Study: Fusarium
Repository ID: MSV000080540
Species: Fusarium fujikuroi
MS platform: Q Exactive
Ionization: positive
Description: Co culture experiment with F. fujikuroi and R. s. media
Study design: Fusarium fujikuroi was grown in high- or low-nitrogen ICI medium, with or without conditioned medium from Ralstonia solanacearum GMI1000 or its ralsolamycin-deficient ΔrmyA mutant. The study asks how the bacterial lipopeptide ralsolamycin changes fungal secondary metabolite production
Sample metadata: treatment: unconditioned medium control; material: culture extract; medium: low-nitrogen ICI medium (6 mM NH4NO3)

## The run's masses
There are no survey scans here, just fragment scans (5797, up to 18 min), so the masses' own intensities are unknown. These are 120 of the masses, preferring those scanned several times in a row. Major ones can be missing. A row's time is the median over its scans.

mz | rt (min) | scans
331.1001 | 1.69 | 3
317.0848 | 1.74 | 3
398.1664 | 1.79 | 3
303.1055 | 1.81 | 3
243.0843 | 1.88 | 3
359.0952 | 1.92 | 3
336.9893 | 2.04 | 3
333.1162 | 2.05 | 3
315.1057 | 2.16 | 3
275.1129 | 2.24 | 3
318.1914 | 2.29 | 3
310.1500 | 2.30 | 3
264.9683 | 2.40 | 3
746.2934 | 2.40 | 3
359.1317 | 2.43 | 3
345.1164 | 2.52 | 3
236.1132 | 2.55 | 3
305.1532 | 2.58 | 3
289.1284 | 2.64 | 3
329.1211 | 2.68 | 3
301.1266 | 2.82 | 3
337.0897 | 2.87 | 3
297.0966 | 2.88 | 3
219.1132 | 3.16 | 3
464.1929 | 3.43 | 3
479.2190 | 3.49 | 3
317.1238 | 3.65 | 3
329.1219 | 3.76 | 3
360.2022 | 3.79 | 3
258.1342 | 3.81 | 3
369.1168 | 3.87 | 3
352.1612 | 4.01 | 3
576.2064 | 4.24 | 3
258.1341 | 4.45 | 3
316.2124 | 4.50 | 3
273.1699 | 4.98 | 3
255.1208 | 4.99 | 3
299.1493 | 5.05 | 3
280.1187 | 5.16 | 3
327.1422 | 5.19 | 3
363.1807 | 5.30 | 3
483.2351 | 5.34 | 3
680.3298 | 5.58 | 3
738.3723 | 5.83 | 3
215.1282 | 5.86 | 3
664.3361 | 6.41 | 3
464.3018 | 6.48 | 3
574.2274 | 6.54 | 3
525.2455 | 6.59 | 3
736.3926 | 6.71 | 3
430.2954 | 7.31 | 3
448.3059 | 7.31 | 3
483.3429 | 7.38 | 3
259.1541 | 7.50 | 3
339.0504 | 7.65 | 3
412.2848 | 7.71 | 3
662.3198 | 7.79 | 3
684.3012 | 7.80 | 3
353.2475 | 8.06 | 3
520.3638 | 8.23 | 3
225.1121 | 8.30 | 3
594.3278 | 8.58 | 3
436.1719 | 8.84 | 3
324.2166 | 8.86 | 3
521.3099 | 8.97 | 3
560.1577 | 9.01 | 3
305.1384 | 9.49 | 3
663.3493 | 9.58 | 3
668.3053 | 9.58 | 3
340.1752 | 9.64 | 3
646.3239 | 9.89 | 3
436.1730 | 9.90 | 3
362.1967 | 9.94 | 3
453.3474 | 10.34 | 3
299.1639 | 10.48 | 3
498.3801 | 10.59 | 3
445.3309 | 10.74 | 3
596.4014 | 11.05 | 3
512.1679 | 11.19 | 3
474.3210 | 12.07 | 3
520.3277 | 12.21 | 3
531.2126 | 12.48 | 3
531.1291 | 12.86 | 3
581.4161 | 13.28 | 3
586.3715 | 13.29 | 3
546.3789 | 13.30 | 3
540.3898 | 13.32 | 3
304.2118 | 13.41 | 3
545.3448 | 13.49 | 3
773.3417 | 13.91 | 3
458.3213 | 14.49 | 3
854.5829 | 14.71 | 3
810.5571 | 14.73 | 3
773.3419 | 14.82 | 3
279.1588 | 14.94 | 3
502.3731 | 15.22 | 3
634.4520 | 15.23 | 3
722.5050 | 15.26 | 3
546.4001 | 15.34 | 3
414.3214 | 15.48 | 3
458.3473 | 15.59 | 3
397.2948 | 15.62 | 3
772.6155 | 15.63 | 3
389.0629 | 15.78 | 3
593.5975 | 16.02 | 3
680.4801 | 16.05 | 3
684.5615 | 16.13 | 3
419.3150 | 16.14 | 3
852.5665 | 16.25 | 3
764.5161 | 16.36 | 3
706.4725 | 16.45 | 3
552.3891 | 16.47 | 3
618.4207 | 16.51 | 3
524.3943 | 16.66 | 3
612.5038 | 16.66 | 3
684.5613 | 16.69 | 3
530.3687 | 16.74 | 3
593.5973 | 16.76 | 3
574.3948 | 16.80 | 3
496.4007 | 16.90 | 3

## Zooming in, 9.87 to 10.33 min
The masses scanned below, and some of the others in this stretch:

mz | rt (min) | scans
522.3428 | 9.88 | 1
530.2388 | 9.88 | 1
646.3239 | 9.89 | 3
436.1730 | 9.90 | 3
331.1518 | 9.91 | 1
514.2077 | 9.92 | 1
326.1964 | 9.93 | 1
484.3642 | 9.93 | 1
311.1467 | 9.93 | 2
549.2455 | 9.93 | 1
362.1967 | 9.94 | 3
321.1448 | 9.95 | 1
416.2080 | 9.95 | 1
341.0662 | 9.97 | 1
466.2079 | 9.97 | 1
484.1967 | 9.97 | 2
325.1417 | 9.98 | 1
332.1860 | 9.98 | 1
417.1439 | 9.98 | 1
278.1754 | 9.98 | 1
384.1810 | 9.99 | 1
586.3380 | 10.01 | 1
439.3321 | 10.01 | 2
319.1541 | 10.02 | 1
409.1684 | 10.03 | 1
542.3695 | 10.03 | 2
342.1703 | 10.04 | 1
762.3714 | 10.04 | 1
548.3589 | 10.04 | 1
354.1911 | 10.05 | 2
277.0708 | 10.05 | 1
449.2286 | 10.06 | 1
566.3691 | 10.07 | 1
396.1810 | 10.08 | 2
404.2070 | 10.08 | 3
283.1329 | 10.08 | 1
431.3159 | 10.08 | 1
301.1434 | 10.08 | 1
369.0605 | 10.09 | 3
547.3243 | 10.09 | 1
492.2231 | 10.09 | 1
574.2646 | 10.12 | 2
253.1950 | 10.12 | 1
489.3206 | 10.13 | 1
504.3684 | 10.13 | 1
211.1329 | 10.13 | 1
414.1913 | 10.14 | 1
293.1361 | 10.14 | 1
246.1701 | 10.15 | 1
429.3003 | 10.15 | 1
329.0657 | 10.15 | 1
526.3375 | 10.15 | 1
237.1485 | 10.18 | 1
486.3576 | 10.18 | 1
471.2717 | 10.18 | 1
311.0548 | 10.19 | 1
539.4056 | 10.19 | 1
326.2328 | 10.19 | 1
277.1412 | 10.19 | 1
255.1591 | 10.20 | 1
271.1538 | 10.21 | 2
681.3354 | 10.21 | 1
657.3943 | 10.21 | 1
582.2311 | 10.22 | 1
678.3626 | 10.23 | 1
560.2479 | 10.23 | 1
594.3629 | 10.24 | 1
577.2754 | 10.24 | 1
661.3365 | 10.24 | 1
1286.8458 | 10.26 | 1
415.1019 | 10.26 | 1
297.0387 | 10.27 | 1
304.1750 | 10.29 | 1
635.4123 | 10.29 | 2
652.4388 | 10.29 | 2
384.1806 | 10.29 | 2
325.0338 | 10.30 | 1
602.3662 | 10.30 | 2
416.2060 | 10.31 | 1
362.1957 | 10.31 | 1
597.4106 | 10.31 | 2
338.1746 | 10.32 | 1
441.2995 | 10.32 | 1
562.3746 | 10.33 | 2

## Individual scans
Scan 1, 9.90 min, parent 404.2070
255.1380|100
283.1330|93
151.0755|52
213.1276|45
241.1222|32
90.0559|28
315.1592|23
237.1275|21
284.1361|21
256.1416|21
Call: Ion C22H30NO6+, likely [M+H]+ of C22H29NO6; structure open.
Fragment ions:
- 90.0559 C3H8NO2+
- 151.0755 C9H11O2+
- 213.1276 C15H17O+
- 237.1275 C17H17O+
- 241.1222 C16H17O2+
- 255.1380 C17H19O2+
- 283.1330 C18H19O3+
- 315.1592 C19H23O4+

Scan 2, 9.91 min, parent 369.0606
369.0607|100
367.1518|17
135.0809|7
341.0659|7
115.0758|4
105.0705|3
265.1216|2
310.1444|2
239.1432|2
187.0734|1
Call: Precursor loses CO to 341.0659. Fragments with one fitting formula: 105.0705 C8H9+.

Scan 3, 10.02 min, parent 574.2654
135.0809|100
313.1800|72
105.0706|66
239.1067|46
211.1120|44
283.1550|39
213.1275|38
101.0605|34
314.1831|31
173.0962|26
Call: Ion C30H40NO10+, likely [M+H]+ of C30H39NO10; structure open.
Fragment ions:
- 101.0605 C5H9O2+
- 105.0706 C8H9+
- 135.0809 C9H11O+
- 173.0962 C12H13O+
- 211.1120 C15H15O+
- 213.1275 C15H17O+
- 239.1067 C16H15O2+
- 283.1550 C15H23O5+
- 313.1800 C20H25O3+

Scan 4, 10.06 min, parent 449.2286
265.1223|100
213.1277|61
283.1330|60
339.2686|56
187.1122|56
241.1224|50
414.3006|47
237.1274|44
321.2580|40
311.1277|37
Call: Unknown.

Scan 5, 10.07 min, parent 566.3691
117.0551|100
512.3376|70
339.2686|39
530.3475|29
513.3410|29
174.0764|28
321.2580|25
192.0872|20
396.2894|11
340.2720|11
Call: Ion C31H52NO8+, likely [M+H]+ of C31H51NO8; structure open. Class: Steroids and steroid derivatives.
Fragment ions:
- 117.0551 C5H9O3+
- 174.0764 C7H12NO4+
- 192.0872 C7H14NO5+
- 339.2686 C24H35O+
- 396.2894 C23H40O5+•
- 512.3376 C31H46NO5+
- 530.3475 C31H48NO6+

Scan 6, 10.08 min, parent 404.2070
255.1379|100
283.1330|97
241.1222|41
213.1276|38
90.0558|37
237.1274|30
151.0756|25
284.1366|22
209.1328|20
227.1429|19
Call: Ion C22H30NO6+, likely [M+H]+ of C22H29NO6; structure open.
Fragment ions:
- 90.0558 C3H8NO2+
- 151.0756 C9H11O2+
- 209.1328 C16H17+
- 213.1276 C15H17O+
- 227.1429 C16H19O+
- 237.1274 C17H17O+
- 241.1222 C16H17O2+
- 255.1379 C17H19O2+
- 283.1330 C18H19O3+

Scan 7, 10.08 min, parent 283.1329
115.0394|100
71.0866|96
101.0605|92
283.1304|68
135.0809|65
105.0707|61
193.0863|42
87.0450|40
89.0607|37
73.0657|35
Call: Fragments with one fitting formula: 115.0394 C5H7O3+, 105.0707 C8H9+, 101.0605 C5H9O2+, 89.0607 C4H9O2+, 87.0450 C4H7O2+, 73.0657 C4H9O+, 71.0866 C5H11+. Often a marker: 89.0607 (polyethylene glycol unit); isomers are possible.

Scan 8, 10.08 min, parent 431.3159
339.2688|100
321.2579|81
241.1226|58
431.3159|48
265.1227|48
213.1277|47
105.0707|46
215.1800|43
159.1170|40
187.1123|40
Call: Ion formula C27H43O4+; adduct and structure open.
Chance of each structure:
- COC(=O)CCC(C)C1CCC2C3CCC4CC(OC(C)=O)CCC4(C)C3C=CC12C as [M+H]+: 0.07
- CC(CCC(=O)OCC(O)CO)C1CCC2C3CC=C4CC(O)CCC4(C)C3CCC12C as [M+H-H2O]+ (in silico): 0.04
- none of these: 0.89
Fragment ions:
- 105.0707 C8H9+
- 159.1170 C12H15+
- 187.1123 C13H15O+
- 213.1277 C15H17O+
- 215.1800 C16H23+
- 321.2579 C24H33+
- 339.2688 C24H35O+
- 431.3159 precursor

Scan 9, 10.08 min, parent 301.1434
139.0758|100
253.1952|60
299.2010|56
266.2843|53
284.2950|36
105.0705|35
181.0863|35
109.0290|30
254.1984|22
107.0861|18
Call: Best ion formula, uncertain: C18H21O4+.
Fragment ions:
- 105.0705 C8H9+
- 107.0861 C8H11+
- 109.0290 C6H5O2+
- 139.0758 C8H11O2+
- 181.0863 C10H13O3+

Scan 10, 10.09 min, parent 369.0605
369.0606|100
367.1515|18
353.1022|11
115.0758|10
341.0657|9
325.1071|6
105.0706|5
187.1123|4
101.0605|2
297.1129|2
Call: Precursor loses CO to 341.0657. Fragments with one fitting formula: 105.0706 C8H9+, 101.0605 C5H9O2+.

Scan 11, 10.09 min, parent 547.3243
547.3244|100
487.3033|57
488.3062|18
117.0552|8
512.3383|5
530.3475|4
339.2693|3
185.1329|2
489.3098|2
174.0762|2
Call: Ion C29H48NaO8+, likely [M+Na]+ of C29H48O8; structure open. Class: Steroids and steroid derivatives.
Fragment ions:
- 117.0552 C5H9O3+
- 339.2693 C24H35O+
- 487.3033 C27H44NaO6+
- 547.3244 precursor

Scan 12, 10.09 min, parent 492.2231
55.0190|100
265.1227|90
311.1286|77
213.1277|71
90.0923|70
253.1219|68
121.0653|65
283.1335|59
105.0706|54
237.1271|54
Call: Best ion formula, uncertain: C25H34NO9+. This ion alone may not settle the call.
Fragment ions:
- 55.0190 C3H3O+
- 90.0923 C4H12NO+
- 105.0706 C8H9+
- 121.0653 C8H9O+
- 213.1277 C15H17O+
- 237.1271 C17H17O+
- 253.1219 C17H17O2+
- 265.1227 C18H17O2+
- 283.1335 C18H19O3+
- 311.1286 C19H19O4+

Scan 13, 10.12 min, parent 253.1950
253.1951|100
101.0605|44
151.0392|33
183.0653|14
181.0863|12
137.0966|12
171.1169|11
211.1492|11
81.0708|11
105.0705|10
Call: Ion formula C19H25+; adduct and structure open. This scan alone may not settle the call.

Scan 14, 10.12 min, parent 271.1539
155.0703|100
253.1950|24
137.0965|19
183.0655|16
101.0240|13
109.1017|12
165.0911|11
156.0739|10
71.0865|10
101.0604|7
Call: Best ion formula, uncertain: C14H23O5+.
Fragment ions:
- 71.0865 C5H11+
- 101.0240 C4H5O3+
- 101.0604 C5H9O2+
- 109.1017 C8H13+
- 137.0965 C9H13O+
- 155.0703 C8H11O3+
- 165.0911 C10H13O2+
- 183.0655 C9H11O4+

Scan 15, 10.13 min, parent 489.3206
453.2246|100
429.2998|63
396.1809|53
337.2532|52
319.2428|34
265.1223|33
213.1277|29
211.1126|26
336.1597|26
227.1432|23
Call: Best ion formula, uncertain: C29H45O6+.

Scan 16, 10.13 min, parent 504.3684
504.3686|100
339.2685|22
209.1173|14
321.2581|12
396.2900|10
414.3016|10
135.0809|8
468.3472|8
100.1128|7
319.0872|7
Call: Best ion formula, uncertain: C30H50NO5+.
Fragment ions:
- 100.1128 C6H14N+
- 135.0809 C9H11O+
- 209.1173 C12H17O3+
- 339.2685 C24H35O+
- 396.2900 C23H40O5+•
- 414.3016 C26H40NO3+
- 468.3472 C30H46NO3+
- 504.3686 precursor

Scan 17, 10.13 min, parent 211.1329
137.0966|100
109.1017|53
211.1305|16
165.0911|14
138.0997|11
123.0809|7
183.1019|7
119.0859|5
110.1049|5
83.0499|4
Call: Ion formula C12H19O3+; adduct and structure open.
Fragment ions:
- 109.1017 C8H13+
- 119.0859 C9H11+
- 123.0809 C8H11O+
- 137.0966 C9H13O+
- 165.0911 C10H13O2+
- 183.1019 C10H15O3+

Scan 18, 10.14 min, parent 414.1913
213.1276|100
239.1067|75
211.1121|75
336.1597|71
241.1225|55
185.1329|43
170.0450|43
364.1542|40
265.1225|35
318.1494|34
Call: Ion C23H28NO6+, likely [M+H]+ of C23H27NO6; structure open.
Fragment ions:
- 170.0450 C7H8NO4+
- 185.1329 C14H17+
- 211.1121 C15H15O+
- 213.1276 C15H17O+
- 239.1067 C16H15O2+
- 241.1225 C16H17O2+
- 265.1225 C18H17O2+
- 318.1494 C21H20NO2+
- 336.1597 C21H22NO3+
- 364.1542 C22H22NO4+

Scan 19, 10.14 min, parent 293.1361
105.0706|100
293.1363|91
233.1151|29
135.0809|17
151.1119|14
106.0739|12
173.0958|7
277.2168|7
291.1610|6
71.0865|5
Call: Ion C14H22NaO5+, likely [M+Na]+ of C14H22O5; structure open.
Fragment ions:
- 71.0865 C5H11+
- 105.0706 C8H9+
- 135.0809 C9H11O+
- 151.1119 C10H15O+
- 173.0958 C12H13O+
- 233.1151 C12H18NaO3+
- 293.1363 precursor

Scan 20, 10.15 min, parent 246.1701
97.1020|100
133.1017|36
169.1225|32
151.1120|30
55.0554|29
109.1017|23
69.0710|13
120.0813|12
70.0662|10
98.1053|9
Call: Ion formula C12H24NO4+; adduct and structure open.
Fragment ions:
- 55.0554 C4H7+
- 69.0710 C5H9+
- 97.1020 C7H13+
- 109.1017 C8H13+
- 133.1017 C10H13+
- 151.1120 C10H15O+
- 169.1225 C10H17O2+

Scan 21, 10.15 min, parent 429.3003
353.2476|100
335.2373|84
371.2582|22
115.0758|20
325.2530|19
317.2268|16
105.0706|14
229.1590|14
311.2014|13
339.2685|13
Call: Best ion formula, uncertain: C27H41O4+.
Fragment ions:
- 105.0706 C8H9+
- 115.0758 C6H11O2+
- 229.1590 C16H21O+
- 311.2014 C21H27O2+
- 317.2268 C24H29+
- 325.2530 C23H33O+
- 335.2373 C24H31O+
- 339.2685 C24H35O+
- 353.2476 C24H33O2+
- 371.2582 C24H35O3+

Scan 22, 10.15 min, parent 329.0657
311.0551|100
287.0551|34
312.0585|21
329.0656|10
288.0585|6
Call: Ion C17H13O7+, likely [M+H]+ of C17H12O7; structure open.
Fragment ions:
- 287.0551 C15H11O6+
- 311.0551 C17H11O6+
- 329.0656 precursor

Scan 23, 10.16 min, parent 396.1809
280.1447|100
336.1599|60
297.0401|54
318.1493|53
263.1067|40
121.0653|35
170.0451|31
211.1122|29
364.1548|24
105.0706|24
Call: Ion formula C23H26NO5+; adduct and structure open.
Fragment ions:
- 105.0706 C8H9+
- 121.0653 C8H9O+
- 170.0451 C7H8NO4+
- 211.1122 C15H15O+
- 263.1067 C18H15O2+
- 318.1493 C21H20NO2+
- 336.1599 C21H22NO3+
- 364.1548 C22H22NO4+

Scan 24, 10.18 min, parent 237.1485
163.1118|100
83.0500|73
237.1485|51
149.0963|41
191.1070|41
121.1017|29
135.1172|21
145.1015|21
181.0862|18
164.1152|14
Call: Ion formula C14H21O3+; adduct and structure open.
Fragment ions:
- 83.0500 C5H7O+
- 121.1017 C9H13+
- 135.1172 C10H15+
- 145.1015 C11H13+
- 149.0963 C10H13O+
- 163.1118 C11H15O+
- 181.0862 C10H13O3+
- 191.1070 C12H15O2+
- 237.1485 precursor

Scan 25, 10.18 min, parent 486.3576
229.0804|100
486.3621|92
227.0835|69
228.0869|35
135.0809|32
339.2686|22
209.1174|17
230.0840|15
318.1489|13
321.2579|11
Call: Best ion formula, uncertain: C30H48NO4+. This ion alone may not settle the call.

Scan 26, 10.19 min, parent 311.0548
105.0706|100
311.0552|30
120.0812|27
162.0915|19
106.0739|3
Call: Fragments with one fitting formula: 120.0812 C8H10N+, 105.0706 C8H9+. Often a marker: 120.0812 (phenylalanine immonium); isomers are possible.

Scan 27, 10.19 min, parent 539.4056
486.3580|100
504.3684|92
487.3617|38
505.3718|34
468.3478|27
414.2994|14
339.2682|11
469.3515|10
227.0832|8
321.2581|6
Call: Ion C30H55N2O6+, likely [M+NH4]+ of C30H51NO6; structure open. Class: Steroids and steroid derivatives.
Fragment ions:
- 227.0832 C13H11N2O2+
- 468.3478 C30H46NO3+
- 486.3580 C30H48NO4+
- 504.3684 C30H50NO5+

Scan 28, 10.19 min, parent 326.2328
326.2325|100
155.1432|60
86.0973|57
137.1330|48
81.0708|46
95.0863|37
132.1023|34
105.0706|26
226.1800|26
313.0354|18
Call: Ion C18H32NO4+, likely [M+H]+ of C18H31NO4; structure open.
Fragment ions:
- 81.0708 C6H9+
- 86.0973 C5H12N+
- 95.0863 C7H11+
- 105.0706 C8H9+
- 132.1023 C6H14NO2+
- 137.1330 C10H17+
- 155.1432 C10H19O+
- 226.1800 C13H24NO2+
- 326.2325 precursor

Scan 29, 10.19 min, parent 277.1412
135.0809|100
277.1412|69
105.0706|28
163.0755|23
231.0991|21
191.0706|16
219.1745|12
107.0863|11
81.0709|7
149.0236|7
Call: Best ion formula, uncertain: C14H22NaO4+.
Fragment ions:
- 81.0709 C6H9+
- 105.0706 C8H9+
- 107.0863 C8H11+
- 135.0809 C9H11O+
- 163.0755 C10H11O2+
- 231.0991 C12H16NaO3+
- 277.1412 precursor

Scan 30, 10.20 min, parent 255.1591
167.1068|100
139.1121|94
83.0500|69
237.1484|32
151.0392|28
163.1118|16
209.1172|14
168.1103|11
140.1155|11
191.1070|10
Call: Ion C14H23O4+, likely [M+H]+ of C14H22O4; structure open.
Chance of each structure for C14H22O4 [M+H]+:
- ethyl (E)-6-acetyl-2,5-dimethyl-7-oxooct-3-enoate, CCOC(=O)C(C)C=CC(C)C(C(C)=O)C(C)=O: 0.06
- ethyl 4-(4,4-dimethyl-2,6-dioxocyclohexyl)butanoate, CCOC(=O)CCCC1C(=O)CC(C)(C)CC1=O: 0.04
- CCOC(=O)CC1(CCC=O)CC(C)(C)CC1=O: 0.03
- none of these: 0.87
Fragment ions:
- 83.0500 C5H7O+
- 139.1121 C9H15O+
- 163.1118 C11H15O+
- 167.1068 C10H15O2+
- 191.1070 C12H15O2+
- 209.1172 C12H17O3+
- 237.1484 C14H21O3+

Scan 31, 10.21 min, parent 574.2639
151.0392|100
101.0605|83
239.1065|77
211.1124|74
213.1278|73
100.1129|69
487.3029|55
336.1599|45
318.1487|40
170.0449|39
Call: Ion C30H40NO10+, likely [M+H]+ of C30H39NO10; structure open.
Fragment ions:
- 100.1129 C6H14N+
- 101.0605 C5H9O2+
- 151.0392 C8H7O3+
- 170.0449 C7H8NO4+
- 211.1124 C15H15O+
- 213.1278 C15H17O+
- 239.1065 C16H15O2+
- 318.1487 C21H20NO2+
- 336.1599 C21H22NO3+

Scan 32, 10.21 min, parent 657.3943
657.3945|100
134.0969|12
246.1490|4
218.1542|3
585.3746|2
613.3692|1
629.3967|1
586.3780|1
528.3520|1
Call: Ion C32H54N6NaO7+, likely [M+Na]+ of C32H54N6O7; structure open. This ion alone may not settle the call.
Fragment ions:
- 134.0969 C9H12N+
- 218.1542 C14H20NO+
- 246.1490 C15H20NO2+
- 528.3520 C27H47N5NaO4+
- 657.3945 precursor

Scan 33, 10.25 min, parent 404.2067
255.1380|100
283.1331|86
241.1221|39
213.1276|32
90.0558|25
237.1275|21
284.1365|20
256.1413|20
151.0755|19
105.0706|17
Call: Ion C22H30NO6+, likely [M+H]+ of C22H29NO6; structure open.
Fragment ions:
- 90.0558 C3H8NO2+
- 105.0706 C8H9+
- 151.0755 C9H11O2+
- 213.1276 C15H17O+
- 237.1275 C17H17O+
- 241.1221 C16H17O2+
- 255.1380 C17H19O2+
- 283.1331 C18H19O3+

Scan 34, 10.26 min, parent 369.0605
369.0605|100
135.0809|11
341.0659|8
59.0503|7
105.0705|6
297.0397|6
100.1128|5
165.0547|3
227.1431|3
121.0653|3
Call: Precursor loses CO to 341.0659. Fragments with one fitting formula: 105.0705 C8H9+, 100.1128 C6H14N+, 59.0503 C3H7O+.

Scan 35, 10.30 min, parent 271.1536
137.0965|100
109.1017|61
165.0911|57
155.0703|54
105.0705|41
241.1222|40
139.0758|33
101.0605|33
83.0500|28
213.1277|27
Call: Ion C14H23O5+, likely [M+H]+ of C14H22O5; structure open.
Fragment ions:
- 83.0500 C5H7O+
- 101.0605 C5H9O2+
- 105.0705 C8H9+
- 109.1017 C8H13+
- 137.0965 C9H13O+
- 139.0758 C8H11O2+
- 155.0703 C8H11O3+
- 165.0911 C10H13O2+

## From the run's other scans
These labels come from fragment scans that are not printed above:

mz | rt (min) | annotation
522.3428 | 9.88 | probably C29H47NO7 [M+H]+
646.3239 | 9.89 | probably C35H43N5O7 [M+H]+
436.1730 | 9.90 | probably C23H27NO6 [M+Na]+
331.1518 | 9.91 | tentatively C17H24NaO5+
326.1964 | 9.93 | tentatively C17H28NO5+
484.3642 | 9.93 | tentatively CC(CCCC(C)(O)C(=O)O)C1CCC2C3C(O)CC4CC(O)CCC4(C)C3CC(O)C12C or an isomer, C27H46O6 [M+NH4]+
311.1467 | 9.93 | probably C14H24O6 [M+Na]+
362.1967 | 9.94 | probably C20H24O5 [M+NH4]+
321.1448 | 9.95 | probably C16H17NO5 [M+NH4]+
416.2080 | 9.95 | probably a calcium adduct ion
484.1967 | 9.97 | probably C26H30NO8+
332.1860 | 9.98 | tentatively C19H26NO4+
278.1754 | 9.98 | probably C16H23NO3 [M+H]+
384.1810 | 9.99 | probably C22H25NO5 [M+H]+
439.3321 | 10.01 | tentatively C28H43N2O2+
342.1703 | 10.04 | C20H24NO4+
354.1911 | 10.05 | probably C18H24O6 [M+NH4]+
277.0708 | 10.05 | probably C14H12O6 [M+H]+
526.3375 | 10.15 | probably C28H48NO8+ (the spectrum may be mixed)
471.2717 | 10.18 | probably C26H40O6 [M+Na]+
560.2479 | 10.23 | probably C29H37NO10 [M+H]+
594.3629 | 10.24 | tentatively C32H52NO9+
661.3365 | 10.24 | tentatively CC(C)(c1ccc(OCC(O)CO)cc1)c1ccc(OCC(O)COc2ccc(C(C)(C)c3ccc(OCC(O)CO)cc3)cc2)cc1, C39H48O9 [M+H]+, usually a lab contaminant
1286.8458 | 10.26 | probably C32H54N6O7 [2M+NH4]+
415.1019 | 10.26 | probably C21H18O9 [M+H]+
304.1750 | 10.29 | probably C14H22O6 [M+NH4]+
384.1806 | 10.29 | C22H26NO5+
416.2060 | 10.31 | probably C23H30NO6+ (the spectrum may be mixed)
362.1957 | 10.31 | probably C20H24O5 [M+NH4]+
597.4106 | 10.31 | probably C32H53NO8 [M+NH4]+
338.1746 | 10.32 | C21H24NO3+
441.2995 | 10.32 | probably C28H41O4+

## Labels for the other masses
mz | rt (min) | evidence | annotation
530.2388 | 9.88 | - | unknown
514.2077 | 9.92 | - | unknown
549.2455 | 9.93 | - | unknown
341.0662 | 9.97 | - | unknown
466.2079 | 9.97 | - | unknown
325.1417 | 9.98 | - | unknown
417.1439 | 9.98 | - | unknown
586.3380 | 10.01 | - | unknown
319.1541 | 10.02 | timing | probably [M+H-H2O]+ of the molecule that gives 354.1911 (C18H24O6)
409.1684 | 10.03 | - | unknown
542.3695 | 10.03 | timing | probably [M+NH4]+ of the molecule that gives 547.3243 (C29H48O8)
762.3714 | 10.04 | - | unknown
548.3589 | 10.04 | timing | probably [M+H-H2O]+ of the molecule that gives 566.3691 (C31H51NO8)
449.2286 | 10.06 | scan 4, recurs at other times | unknown (perhaps background, or a peak's tail)
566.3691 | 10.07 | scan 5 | probably C31H51NO8 [M+H]+
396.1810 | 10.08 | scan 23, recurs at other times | C23H26NO5+ (perhaps background, or a peak's tail)
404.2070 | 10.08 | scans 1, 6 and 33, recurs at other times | probably C22H29NO6 [M+H]+ (perhaps background, or a peak's tail)
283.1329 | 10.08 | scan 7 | unknown
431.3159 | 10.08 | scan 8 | C27H43O4+
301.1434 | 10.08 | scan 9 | tentatively C18H21O4+
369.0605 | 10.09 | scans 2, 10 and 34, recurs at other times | unknown (perhaps background, or a peak's tail)
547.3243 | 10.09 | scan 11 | probably C29H48O8 [M+Na]+
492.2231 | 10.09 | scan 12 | tentatively C25H34NO9+
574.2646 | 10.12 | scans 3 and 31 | probably C30H39NO10 [M+H]+
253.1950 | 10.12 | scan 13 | probably C19H25+
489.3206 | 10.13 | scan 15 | tentatively C29H45O6+
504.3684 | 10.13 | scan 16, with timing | probably [M+H-H2O]+ of the molecule that gives 539.4056 (C30H51NO6)
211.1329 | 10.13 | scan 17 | C12H19O3+
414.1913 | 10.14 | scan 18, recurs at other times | probably C23H27NO6 [M+H]+ (perhaps background, or a peak's tail)
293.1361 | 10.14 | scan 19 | probably C14H22O5 [M+Na]+
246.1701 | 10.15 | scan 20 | C12H24NO4+
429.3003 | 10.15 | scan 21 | tentatively C27H41O4+
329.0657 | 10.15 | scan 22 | probably C17H12O7 [M+H]+
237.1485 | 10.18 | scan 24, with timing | probably [M+H-H2O]+ of the molecule that gives 255.1591 (C14H22O4)
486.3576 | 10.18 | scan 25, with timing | probably [M+H-2H2O]+ of the molecule that gives 539.4056 (C30H51NO6)
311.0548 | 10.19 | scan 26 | unknown
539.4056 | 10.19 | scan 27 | probably C30H51NO6 [M+NH4]+
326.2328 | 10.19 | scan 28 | probably C18H31NO4 [M+H]+
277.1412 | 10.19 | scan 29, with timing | probably [M+Na]+ of the molecule that gives 255.1591 (C14H22O4)
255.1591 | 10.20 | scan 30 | probably C14H22O4 [M+H]+
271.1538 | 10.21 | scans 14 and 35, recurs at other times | probably C14H22O5 [M+H]+ (perhaps background, or a peak's tail)
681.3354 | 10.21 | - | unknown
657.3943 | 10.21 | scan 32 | probably C32H54N6O7 [M+Na]+
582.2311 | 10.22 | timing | probably [M+Na]+ of the molecule that gives 560.2479 (C29H37NO10)
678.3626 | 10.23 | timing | probably [M+NH4]+ of the molecule that gives 661.3365 (C39H48O9), usually a lab contaminant
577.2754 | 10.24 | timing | probably [M+NH4]+ of the molecule that gives 560.2479 (C29H37NO10)
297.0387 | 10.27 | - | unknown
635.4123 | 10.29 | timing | probably [M+H]+ of the molecule that gives 657.3943 (C32H54N6O7)
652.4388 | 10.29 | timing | probably [M+NH4]+ of the molecule that gives 657.3943 (C32H54N6O7)
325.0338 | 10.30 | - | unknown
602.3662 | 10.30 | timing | probably [M+Na]+ of the molecule that gives 597.4106 (C32H53NO8)
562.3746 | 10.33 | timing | probably [M+H-H2O]+ of the molecule that gives 597.4106 (C32H53NO8)

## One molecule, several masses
- At 10.05 min, 2 masses probably come from one molecule, C18H24O6: 354.1911 [M+NH4]+ and 319.1541 [M+H-H2O]+.
- At 10.07 min, 2 masses probably come from one molecule, C31H51NO8: 566.3691 [M+H]+ and 548.3589 [M+H-H2O]+.
- At 10.09 min, 2 masses probably come from one molecule, C29H48O8: 547.3243 [M+Na]+ and 542.3695 [M+NH4]+.
- At 10.19 min, 3 masses probably come from one molecule, C30H51NO6: 539.4056 [M+NH4]+, 504.3684 [M+H-H2O]+ and 486.3576 [M+H-2H2O]+.
- At 10.20 min, 3 masses probably come from one molecule, C14H22O4: 255.1591 [M+H]+, 277.1412 [M+Na]+ and 237.1485 [M+H-H2O]+.
- At 10.21 min, 3 masses probably come from one molecule, C32H54N6O7: 657.3943 [M+Na]+, 635.4123 [M+H]+ and 652.4388 [M+NH4]+.
- At 10.23 min, 3 masses probably come from one molecule, C29H37NO10: 560.2479 [M+H]+, 582.2311 [M+Na]+ and 577.2754 [M+NH4]+.
- At 10.24 min, 2 masses probably come from one molecule, tentatively CC(C)(c1ccc(OCC(O)CO)cc1)c1ccc(OCC(O)COc2ccc(C(C)(C)c3ccc(OCC(O)CO)cc3)cc2)cc1 (C39H48O9), usually a lab contaminant: 661.3365 [M+H]+ and 678.3626 [M+NH4]+.
- At 10.31 min, 3 masses probably come from one molecule, C32H53NO8: 597.4106 [M+NH4]+, 602.3662 [M+Na]+ and 562.3746 [M+H-H2O]+.